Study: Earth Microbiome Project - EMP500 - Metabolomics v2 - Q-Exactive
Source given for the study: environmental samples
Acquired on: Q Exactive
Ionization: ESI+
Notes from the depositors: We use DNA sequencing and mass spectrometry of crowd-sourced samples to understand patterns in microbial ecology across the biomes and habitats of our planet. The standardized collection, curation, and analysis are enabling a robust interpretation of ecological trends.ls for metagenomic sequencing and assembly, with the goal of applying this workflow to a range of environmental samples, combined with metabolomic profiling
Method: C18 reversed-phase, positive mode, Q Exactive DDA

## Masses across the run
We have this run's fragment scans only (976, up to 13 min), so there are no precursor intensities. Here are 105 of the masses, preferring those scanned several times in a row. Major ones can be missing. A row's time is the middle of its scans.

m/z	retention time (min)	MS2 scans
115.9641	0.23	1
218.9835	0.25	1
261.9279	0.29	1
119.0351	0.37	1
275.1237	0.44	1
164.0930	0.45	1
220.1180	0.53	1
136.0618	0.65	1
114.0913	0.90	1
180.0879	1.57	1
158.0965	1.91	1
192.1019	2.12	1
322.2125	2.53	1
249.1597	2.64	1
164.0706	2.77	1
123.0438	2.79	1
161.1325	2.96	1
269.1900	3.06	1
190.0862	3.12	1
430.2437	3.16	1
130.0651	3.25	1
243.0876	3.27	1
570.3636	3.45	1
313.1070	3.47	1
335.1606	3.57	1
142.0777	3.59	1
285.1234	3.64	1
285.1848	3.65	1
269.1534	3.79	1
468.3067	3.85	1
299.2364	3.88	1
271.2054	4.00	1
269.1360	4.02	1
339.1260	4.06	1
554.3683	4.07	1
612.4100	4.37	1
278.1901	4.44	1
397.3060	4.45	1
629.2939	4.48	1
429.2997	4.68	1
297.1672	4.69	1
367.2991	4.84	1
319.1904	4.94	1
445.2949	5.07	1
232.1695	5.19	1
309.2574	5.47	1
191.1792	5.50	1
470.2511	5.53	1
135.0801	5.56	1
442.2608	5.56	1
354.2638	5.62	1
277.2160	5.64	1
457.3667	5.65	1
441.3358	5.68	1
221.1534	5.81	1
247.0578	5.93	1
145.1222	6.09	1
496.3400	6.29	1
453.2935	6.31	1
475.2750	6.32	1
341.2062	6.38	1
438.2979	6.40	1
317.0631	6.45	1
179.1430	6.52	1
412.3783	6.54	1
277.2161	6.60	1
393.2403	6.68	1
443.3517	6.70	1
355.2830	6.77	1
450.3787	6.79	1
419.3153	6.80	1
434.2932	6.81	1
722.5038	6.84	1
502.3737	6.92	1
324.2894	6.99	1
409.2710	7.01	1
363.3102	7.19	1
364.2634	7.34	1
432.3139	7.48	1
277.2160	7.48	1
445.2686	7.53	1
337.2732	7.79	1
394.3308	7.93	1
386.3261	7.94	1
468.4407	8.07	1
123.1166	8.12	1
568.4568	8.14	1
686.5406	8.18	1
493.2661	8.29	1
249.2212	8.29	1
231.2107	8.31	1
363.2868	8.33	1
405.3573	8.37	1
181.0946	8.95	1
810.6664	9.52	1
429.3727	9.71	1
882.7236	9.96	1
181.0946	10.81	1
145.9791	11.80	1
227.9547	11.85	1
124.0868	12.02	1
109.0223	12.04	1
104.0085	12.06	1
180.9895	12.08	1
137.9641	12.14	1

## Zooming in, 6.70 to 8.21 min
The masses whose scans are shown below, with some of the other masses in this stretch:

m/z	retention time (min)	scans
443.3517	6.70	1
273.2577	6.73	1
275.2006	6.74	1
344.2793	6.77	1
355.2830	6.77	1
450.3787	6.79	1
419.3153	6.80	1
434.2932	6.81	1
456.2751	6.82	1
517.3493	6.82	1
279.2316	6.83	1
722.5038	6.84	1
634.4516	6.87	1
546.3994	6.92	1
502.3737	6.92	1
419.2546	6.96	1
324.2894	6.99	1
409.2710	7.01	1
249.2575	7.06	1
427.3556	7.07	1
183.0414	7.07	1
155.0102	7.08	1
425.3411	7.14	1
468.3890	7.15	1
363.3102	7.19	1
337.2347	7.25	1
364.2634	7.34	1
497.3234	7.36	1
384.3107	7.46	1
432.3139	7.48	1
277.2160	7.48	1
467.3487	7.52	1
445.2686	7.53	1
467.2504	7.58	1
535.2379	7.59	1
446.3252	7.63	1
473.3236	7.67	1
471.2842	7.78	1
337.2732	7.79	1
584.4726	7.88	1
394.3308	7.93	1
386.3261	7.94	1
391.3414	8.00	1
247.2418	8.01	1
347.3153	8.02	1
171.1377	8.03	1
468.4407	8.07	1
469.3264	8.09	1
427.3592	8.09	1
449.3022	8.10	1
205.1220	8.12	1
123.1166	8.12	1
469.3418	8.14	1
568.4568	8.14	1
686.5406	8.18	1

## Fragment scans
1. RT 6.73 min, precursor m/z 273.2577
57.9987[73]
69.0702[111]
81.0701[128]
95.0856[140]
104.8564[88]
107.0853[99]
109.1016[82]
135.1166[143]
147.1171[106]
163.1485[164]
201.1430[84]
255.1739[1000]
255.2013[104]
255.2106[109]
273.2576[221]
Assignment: Composition C20H33+; not identified further. This scan alone may not settle the call.

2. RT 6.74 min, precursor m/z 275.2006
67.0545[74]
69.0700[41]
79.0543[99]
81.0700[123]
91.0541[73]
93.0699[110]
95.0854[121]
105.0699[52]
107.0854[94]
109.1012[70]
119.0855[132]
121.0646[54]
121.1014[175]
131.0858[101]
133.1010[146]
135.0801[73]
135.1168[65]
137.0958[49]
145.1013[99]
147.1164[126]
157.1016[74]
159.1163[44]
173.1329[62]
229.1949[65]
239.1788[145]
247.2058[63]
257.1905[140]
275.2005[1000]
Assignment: Composition C18H27O2+; not identified further. (p = 1.00).
Peak assignments:
m/z 67.0545 C5H7+
m/z 69.0700 C5H9+
m/z 79.0543 C6H7+
m/z 81.0700 C6H9+
m/z 91.0541 C7H7+
m/z 93.0699 C7H9+
m/z 95.0854 C7H11+
m/z 105.0699 C8H9+
m/z 107.0854 C8H11+
m/z 109.1012 C8H13+
m/z 119.0855 C9H11+
m/z 121.0646 C8H9O+
m/z 121.1014 C9H13+
m/z 131.0858 C10H11+
m/z 133.1010 C10H13+
m/z 135.0801 C9H11O+
m/z 135.1168 C10H15+
m/z 137.0958 C9H13O+
m/z 145.1013 C11H13+
m/z 147.1164 C11H15+
m/z 157.1016 C12H13+
m/z 159.1163 C12H15+
m/z 173.1329 C13H17+
m/z 229.1949 C17H25+ (loss of CH2O2)
m/z 239.1788 C18H23+ (loss of 2 H2O)
m/z 247.2058 C17H27O+ (loss of CO)
m/z 257.1905 C18H25O+ (loss of H2O)
m/z 275.2005 C18H27O2+ precursor

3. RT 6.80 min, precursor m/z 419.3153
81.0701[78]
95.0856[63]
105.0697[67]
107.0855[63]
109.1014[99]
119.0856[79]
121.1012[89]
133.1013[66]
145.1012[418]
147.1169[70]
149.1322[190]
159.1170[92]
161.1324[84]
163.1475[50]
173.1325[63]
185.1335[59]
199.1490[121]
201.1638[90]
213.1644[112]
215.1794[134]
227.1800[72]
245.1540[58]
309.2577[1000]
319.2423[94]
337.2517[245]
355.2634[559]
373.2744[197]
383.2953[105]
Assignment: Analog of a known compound (CC(C)C(C)OC(=O)CCC(C)C1CCC2C3CCC4CC(O)CCC4(C)C3CC(=O)C12C); mass difference -42.0470, -C3H6. (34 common, 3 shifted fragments) Formula C26H42O4, [M+H]+.
Peak assignments:
m/z 81.0701 C6H9+
m/z 95.0856 C7H11+
m/z 105.0697 C8H9+
m/z 107.0855 C8H11+
m/z 109.1014 C8H13+
m/z 119.0856 C9H11+
m/z 121.1012 C9H13+
m/z 133.1013 C10H13+
m/z 145.1012 C11H13+
m/z 147.1169 C11H15+
m/z 149.1322 C11H17+
m/z 159.1170 C12H15+
m/z 161.1324 C12H17+
m/z 163.1475 C12H19+
m/z 173.1325 C13H17+
m/z 199.1490 C15H19+
m/z 201.1638 C15H21+
m/z 213.1644 C16H21+
m/z 215.1794 C16H23+
m/z 227.1800 C17H23+
m/z 245.1540 C16H21O2+
m/z 309.2577 C23H33+
m/z 319.2423 C24H31+
m/z 337.2517 C24H33O+
m/z 355.2634 C24H35O2+
m/z 373.2744 C24H37O3+ (loss of C2H6O)
m/z 383.2953 C26H39O2+ (loss of 2 H2O)

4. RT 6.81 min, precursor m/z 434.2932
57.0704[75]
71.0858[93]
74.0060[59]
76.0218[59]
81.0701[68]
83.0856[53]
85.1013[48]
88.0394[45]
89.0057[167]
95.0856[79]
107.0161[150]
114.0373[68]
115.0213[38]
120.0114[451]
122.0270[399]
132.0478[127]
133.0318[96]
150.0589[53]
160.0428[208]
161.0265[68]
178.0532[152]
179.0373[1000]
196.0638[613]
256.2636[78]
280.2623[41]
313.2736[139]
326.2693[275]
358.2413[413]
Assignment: Composition C22H44NO5S+; not identified further. (p = 1.00). Likely class: Carboxylic acids and derivatives.
Peak assignments:
m/z 57.0704 C4H9+
m/z 71.0858 C5H11+
m/z 74.0060 C2H4NS+
m/z 76.0218 C2H6NS+
m/z 81.0701 C6H9+
m/z 83.0856 C6H11+
m/z 85.1013 C6H13+
m/z 88.0394 C3H6NO2+
m/z 89.0057 C3H5OS+
m/z 95.0856 C7H11+
m/z 107.0161 C3H7O2S+
m/z 114.0373 C5H8NS+
m/z 120.0114 C3H6NO2S+
m/z 122.0270 C3H8NO2S+
m/z 132.0478 C5H10NOS+
m/z 133.0318 C5H9O2S+
m/z 150.0589 C5H12NO2S+
m/z 160.0428 C6H10NO2S+
m/z 161.0265 C6H9O3S+
m/z 178.0532 C6H12NO3S+
m/z 179.0373 C6H11O4S+
m/z 196.0638 C6H14NO4S+
m/z 256.2636 C16H34NO+
m/z 313.2736 C19H37O3+
m/z 326.2693 C19H36NO3+
m/z 358.2413 C19H36NO3S+ (loss of C3H8O2)

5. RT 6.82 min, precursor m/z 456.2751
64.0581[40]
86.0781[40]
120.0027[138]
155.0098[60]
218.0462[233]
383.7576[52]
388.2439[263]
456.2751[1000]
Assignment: Ion C22H43NNaO5S+, likely [M+Na]+ of C22H43NO5S; structure open. This scan alone may not settle the call. (p = 0.90).
Possible structures for C22H43NO5S [M+Na]+ (probability):
CCCCCCCCCCCCCCCC(=O)NC(CSCC(O)CO)C(=O)O (0.22)
none of these (0.78)
Peak assignments:
m/z 120.0027 C7H4S+•
m/z 218.0462 C6H13NNaO4S+
m/z 456.2751 C22H43NNaO5S+ precursor

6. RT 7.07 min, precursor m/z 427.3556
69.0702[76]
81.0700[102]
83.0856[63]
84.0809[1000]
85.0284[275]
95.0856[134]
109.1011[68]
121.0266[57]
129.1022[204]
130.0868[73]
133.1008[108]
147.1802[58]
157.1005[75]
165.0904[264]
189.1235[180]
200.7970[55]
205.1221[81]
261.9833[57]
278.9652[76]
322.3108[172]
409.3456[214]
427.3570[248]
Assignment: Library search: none. Formula: undetermined. Precursor loses H2O to 409.3456. Fragments with one fitting formula: 133.1008 C10H13+, 129.1022 C6H13N2O+, 109.1011 C8H13+, 95.0856 C7H11+, 85.0284 C4H5O2+, 84.0809 C5H10N+, 83.0856 C6H11+, 81.0700 C6H9+, 69.0702 C5H9+. Possible markers: 84.0809 (lysine or pipecolate immonium).

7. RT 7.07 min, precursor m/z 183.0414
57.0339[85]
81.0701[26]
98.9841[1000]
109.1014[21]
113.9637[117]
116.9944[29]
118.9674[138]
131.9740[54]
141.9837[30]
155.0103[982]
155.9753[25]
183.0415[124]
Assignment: Ion C5H12O5P+, likely [M+H]+ of C5H11O5P; structure open. (p = 0.83).
Possible structures for C5H11O5P [M+H]+ (probability):
ethyl oxiran-2-ylmethyl hydrogen phosphate, CCOP(=O)(O)OCC1CO1 (0.20)
CCOP1(=O)OCC(CO)O1 (in silico) (0.09)
CCOP1(=O)OCC(O)CO1 (in silico) (0.03)
none of these (0.68)
Peak assignments:
m/z 57.0339 C3H5O+
m/z 98.9841 H4O4P+ (loss of C5H8O)
m/z 155.0103 C3H8O5P+ (loss of C2H4)
m/z 183.0415 C5H12O5P+ precursor

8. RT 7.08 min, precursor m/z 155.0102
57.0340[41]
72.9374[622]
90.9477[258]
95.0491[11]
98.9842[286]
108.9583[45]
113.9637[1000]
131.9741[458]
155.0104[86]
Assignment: Composition C3H8O5P+; not identified further. Much of the strong signal is not assigned to this ion.

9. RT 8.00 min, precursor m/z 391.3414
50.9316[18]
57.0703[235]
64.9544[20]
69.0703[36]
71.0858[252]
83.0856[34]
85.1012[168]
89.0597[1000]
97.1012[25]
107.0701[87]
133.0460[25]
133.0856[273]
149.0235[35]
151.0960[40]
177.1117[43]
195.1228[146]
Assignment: [M+H]+ of C22H46O5; a weak lead is 2-[2-[2-(2-tetradecoxyethoxy)ethoxy]ethoxy]ethanol, CCCCCCCCCCCCCCOCCOCCOCCOCCO or something close to it. (p = 0.65).
Peak assignments:
m/z 57.0703 C4H9+
m/z 71.0858 C5H11+
m/z 85.1012 C6H13+
m/z 107.0701 C4H11O3+
m/z 151.0960 C6H15O4+
m/z 195.1228 C8H19O5+

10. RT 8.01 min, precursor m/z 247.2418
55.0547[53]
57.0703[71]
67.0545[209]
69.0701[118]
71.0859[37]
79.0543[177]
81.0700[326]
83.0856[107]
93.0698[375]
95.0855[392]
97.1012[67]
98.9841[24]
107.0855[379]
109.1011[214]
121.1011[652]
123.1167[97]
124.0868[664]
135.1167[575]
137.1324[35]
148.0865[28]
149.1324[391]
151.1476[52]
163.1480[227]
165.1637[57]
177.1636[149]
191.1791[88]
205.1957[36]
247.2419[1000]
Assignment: Composition C18H31+; not identified further. (p = 1.00).
Peak assignments:
m/z 55.0547 C4H7+
m/z 57.0703 C4H9+
m/z 67.0545 C5H7+
m/z 69.0701 C5H9+
m/z 71.0859 C5H11+
m/z 79.0543 C6H7+
m/z 81.0700 C6H9+
m/z 83.0856 C6H11+
m/z 93.0698 C7H9+
m/z 95.0855 C7H11+
m/z 97.1012 C7H13+
m/z 107.0855 C8H11+
m/z 109.1011 C8H13+
m/z 121.1011 C9H13+
m/z 123.1167 C9H15+
m/z 135.1167 C10H15+
m/z 137.1324 C10H17+
m/z 149.1324 C11H17+ (loss of C7H14)
m/z 151.1476 C11H19+ (loss of C7H12)
m/z 163.1480 C12H19+ (loss of C6H12)
m/z 165.1637 C12H21+ (loss of C6H10)
m/z 177.1636 C13H21+ (loss of C5H10)
m/z 191.1791 C14H23+ (loss of C4H8)
m/z 205.1957 C15H25+ (loss of C3H6)
m/z 247.2419 C18H31+ precursor

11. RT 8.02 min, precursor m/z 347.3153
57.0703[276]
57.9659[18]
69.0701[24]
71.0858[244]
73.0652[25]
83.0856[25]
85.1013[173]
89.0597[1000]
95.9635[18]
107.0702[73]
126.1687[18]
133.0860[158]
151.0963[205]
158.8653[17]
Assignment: [M+H]+ of C20H42O4; probably 2-[2-(2-tetradecoxyethoxy)ethoxy]ethanol, CCCCCCCCCCCCCCOCCOCCOCCO or a near isomer. (p = 0.71).
Peak assignments:
m/z 57.0703 C4H9+
m/z 71.0858 C5H11+
m/z 85.1013 C6H13+
m/z 107.0702 C4H11O3+
m/z 151.0963 C6H15O4+

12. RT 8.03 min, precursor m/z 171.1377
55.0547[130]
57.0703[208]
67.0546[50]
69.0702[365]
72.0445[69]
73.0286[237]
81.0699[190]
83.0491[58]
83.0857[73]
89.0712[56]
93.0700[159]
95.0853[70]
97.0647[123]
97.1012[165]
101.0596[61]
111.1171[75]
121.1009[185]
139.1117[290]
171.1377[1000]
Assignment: Tentatively the lipid FA 9:1 methyl ester (C10H18O2, [M+H]+). (p = 0.51).
Peak assignments:
m/z 55.0547 C4H7+
m/z 57.0703 C4H9+
m/z 67.0546 C5H7+
m/z 69.0702 C5H9+
m/z 73.0286 C3H5O2+ (loss of C7H14)
m/z 81.0699 C6H9+ (loss of C4H10O2)
m/z 83.0491 C5H7O+ (loss of C5H12O)
m/z 83.0857 C6H11+ (loss of C4H8O2)
m/z 93.0700 C7H9+
m/z 95.0853 C7H11+ (loss of C3H8O2)
m/z 97.0647 C6H9O+ (loss of C4H10O)
m/z 97.1012 C7H13+ (loss of C3H6O2)
m/z 101.0596 C5H9O2+ (loss of C5H10)
m/z 111.1171 C8H15+ (loss of C2H4O2)
m/z 121.1009 C9H13+
m/z 139.1117 C9H15O+ (loss of CH4O)
m/z 171.1377 C10H19O2+ precursor

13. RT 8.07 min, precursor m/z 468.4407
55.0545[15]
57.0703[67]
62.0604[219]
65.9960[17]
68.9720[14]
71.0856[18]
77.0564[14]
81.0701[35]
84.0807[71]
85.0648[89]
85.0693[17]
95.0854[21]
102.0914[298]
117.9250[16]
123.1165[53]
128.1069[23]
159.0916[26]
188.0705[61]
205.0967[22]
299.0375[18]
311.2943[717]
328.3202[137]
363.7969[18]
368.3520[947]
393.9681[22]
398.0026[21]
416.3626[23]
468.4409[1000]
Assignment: [M+H]+ of C29H57NO3; probably CCCCCCCCCCCCCCCCCC(=O)OCCN1C(C)(C)CC(O)CC1(C)C or a near isomer. (p = 0.71). Likely class: Fatty Acyls.
Peak assignments:
m/z 57.0703 C4H9+
m/z 62.0604 C2H8NO+
m/z 84.0807 C5H10N+
m/z 85.0648 C5H9O+
m/z 102.0914 C5H12NO+
m/z 123.1165 C9H15+
m/z 311.2943 C20H39O2+
m/z 328.3202 C20H42NO2+
m/z 368.3520 C23H46NO2+
m/z 468.4409 C29H58NO3+ precursor

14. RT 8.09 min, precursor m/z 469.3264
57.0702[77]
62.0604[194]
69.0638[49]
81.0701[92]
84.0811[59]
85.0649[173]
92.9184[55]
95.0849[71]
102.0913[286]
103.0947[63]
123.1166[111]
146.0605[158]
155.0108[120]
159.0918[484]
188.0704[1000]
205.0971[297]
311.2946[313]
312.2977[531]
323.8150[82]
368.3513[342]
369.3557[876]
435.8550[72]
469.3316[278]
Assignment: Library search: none. Formula: undetermined. Fragments with one fitting formula: 159.0918 C10H11N2+, 123.1166 C9H15+, 102.0913 C5H12NO+, 85.0649 C5H9O+, 84.0811 C5H10N+, 81.0701 C6H9+, 62.0604 C2H8NO+, 57.0702 C4H9+. Possible markers: 159.0918 (tryptophan immonium).

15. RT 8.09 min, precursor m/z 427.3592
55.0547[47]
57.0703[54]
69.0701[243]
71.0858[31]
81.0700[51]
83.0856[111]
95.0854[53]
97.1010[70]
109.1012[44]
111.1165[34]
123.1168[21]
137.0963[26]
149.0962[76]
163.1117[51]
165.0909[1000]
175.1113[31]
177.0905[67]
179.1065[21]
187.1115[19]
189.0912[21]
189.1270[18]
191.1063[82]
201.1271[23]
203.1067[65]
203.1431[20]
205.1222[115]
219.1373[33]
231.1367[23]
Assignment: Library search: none. Formula candidates: C26H51O2S+, score 0.26. Fragments with one fitting formula: 163.1117 C11H15O+, 149.0962 C10H13O+, 97.1010 C7H13+, 95.0854 C7H11+, 83.0856 C6H11+, 81.0700 C6H9+, 69.0701 C5H9+, 57.0703 C4H9+.

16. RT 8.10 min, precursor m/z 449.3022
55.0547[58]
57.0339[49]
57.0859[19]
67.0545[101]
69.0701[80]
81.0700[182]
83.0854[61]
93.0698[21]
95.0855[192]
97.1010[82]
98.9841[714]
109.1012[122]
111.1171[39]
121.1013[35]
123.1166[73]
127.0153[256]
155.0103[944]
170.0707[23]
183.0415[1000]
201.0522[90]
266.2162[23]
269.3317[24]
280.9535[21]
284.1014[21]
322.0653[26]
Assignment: Tentatively the lipid LPA O-20:2 (C23H45O6P, [M+H]+). (p = 0.66).
Peak assignments:
m/z 55.0547 C4H7+
m/z 57.0339 C3H5O+
m/z 67.0545 C5H7+
m/z 69.0701 C5H9+
m/z 81.0700 C6H9+
m/z 83.0854 C6H11+
m/z 95.0855 C7H11+
m/z 97.1010 C7H13+
m/z 98.9841 H4O4P+
m/z 109.1012 C8H13+
m/z 123.1166 C9H15+
m/z 127.0153 C2H8O4P+
m/z 155.0103 C3H8O5P+
m/z 183.0415 C5H12O5P+
m/z 201.0522 C5H14O6P+

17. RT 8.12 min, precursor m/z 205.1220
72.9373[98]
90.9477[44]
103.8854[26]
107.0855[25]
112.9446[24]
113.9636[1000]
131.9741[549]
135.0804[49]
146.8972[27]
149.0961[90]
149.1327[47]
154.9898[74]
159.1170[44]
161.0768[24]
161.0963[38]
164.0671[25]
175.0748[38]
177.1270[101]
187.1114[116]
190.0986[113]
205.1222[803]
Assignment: Likely inorganic or metal-containing ion. (p = 0.80)

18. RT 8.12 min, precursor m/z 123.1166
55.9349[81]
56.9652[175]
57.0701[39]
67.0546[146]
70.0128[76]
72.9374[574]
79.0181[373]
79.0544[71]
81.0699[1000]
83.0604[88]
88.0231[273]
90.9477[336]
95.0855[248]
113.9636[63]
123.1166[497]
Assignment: Composition C9H15+; not identified further.

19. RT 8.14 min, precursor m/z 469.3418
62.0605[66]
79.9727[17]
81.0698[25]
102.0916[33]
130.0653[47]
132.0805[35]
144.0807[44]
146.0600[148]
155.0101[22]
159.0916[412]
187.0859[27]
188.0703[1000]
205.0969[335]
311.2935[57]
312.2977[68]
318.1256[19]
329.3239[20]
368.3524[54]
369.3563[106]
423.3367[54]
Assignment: Ion C29H45N2O3+, likely [M+H]+ of C29H44N2O3; structure open. (p = 0.97). Likely class: Carboxylic acids and derivatives.
Peak assignments:
m/z 62.0605 C2H8NO+
m/z 130.0653 C9H8N+
m/z 144.0807 C10H10N+
m/z 146.0600 C9H8NO+
m/z 159.0916 C10H11N2+
m/z 188.0703 C11H10NO2+
m/z 205.0969 C11H13N2O2+
m/z 311.2935 C20H39O2+
m/z 423.3367 C28H43N2O+ (loss of CH2O2)

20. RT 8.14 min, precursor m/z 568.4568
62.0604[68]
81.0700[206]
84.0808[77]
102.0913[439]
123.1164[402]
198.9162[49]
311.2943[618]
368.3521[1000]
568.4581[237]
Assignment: Composition C33H62NO6+; not identified further. (p = 0.99).
Peak assignments:
m/z 62.0604 C2H8NO+
m/z 81.0700 C6H9+
m/z 84.0808 C5H10N+
m/z 102.0913 C5H12NO+
m/z 123.1164 C9H15+
m/z 311.2943 C20H39O2+
m/z 368.3521 C23H46NO2+
m/z 568.4581 C33H62NO6+ precursor

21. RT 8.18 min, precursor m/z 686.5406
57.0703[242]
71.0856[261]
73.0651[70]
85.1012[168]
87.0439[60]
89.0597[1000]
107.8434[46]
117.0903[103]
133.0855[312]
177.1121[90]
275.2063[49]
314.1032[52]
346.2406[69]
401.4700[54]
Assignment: [M+NH4]+ of C35H72O11; a weak lead is CCCCCCCCCCCCCCCOCCOCCOCCOCCOCCOCCOCCOCCOCCOCCO or something close to it. (p = 0.52).
Possible structures for C35H72O11 [M+NH4]+ (probability):
CCCCCCCCCCCCCCCOCCOCCOCCOCCOCCOCCOCCOCCOCCOCCO (0.23)
none of these (0.77)
Peak assignments:
m/z 57.0703 C4H9+
m/z 71.0856 C5H11+
m/z 73.0651 C4H9O+
m/z 85.1012 C6H13+
m/z 87.0439 C4H7O2+
m/z 89.0597 C4H9O2+
m/z 117.0903 C6H13O2+
m/z 133.0855 C6H13O3+
m/z 177.1121 C8H17O4+

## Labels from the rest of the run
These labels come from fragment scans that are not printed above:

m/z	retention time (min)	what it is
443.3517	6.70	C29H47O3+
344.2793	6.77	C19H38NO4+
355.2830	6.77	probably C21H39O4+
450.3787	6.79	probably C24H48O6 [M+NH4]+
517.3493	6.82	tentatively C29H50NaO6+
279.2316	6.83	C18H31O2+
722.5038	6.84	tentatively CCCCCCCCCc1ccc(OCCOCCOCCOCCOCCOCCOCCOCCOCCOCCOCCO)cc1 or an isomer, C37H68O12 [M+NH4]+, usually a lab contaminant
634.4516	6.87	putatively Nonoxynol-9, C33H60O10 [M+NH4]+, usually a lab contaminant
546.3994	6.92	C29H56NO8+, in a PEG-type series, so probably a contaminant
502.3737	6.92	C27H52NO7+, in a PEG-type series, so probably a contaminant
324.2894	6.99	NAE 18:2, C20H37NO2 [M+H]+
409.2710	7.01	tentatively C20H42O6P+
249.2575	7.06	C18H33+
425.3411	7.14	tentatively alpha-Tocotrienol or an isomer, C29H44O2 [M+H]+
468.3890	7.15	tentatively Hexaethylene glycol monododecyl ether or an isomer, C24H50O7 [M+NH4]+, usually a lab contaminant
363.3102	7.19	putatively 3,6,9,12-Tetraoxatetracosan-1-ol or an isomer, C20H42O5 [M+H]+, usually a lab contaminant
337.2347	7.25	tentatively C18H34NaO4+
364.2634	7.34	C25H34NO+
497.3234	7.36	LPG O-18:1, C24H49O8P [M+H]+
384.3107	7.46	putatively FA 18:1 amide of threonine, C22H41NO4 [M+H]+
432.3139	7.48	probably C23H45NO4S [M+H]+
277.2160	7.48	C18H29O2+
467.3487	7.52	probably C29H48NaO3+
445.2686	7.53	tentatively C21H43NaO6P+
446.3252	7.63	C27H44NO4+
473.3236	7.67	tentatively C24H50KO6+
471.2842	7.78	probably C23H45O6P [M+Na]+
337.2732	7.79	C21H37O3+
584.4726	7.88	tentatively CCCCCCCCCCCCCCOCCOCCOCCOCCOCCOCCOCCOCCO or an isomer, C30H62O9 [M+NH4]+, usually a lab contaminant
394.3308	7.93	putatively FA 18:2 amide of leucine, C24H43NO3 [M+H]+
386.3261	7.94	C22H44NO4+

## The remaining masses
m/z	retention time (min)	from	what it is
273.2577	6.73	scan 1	probably C20H33+
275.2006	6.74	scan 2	C18H27O2+
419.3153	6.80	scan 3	probably C26H42O4 [M+H]+
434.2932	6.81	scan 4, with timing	probably [M+H]+ of the molecule that gives 456.2751 (C22H43NO5S)
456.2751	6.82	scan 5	probably C22H43NO5S [M+Na]+
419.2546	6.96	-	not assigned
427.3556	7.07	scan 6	not assigned
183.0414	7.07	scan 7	probably C5H11O5P [M+H]+
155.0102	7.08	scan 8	probably C3H8O5P+ (the spectrum may be mixed)
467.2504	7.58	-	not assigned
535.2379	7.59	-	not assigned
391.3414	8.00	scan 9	tentatively 2-[2-[2-(2-tetradecoxyethoxy)ethoxy]ethoxy]ethanol or an isomer, C22H46O5 [M+H]+, usually a lab contaminant
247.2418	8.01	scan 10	C18H31+
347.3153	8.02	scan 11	likely 2-[2-(2-tetradecoxyethoxy)ethoxy]ethanol or an isomer, C20H42O4 [M+H]+, usually a lab contaminant
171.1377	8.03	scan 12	tentatively FA 9:1 methyl ester, C10H18O2 [M+H]+
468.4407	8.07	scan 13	likely CCCCCCCCCCCCCCCCCC(=O)OCCN1C(C)(C)CC(O)CC1(C)C or an isomer, C29H57NO3 [M+H]+, usually a lab contaminant
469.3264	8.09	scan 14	not assigned
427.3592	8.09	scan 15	not assigned
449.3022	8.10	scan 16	tentatively LPA O-20:2, C23H45O6P [M+H]+
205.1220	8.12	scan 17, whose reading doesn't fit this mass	not assigned
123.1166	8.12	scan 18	probably C9H15+
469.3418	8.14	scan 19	probably C29H44N2O3 [M+H]+
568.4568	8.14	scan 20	C33H62NO6+
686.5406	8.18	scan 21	tentatively CCCCCCCCCCCCCCCOCCOCCOCCOCCOCCOCCOCCOCCOCCOCCO or an isomer, C35H72O11 [M+NH4]+, usually a lab contaminant

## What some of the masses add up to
- At 6.82 min, 2 masses probably come from one molecule, C22H43NO5S: 456.2751 [M+Na]+ and 434.2932 [M+H]+.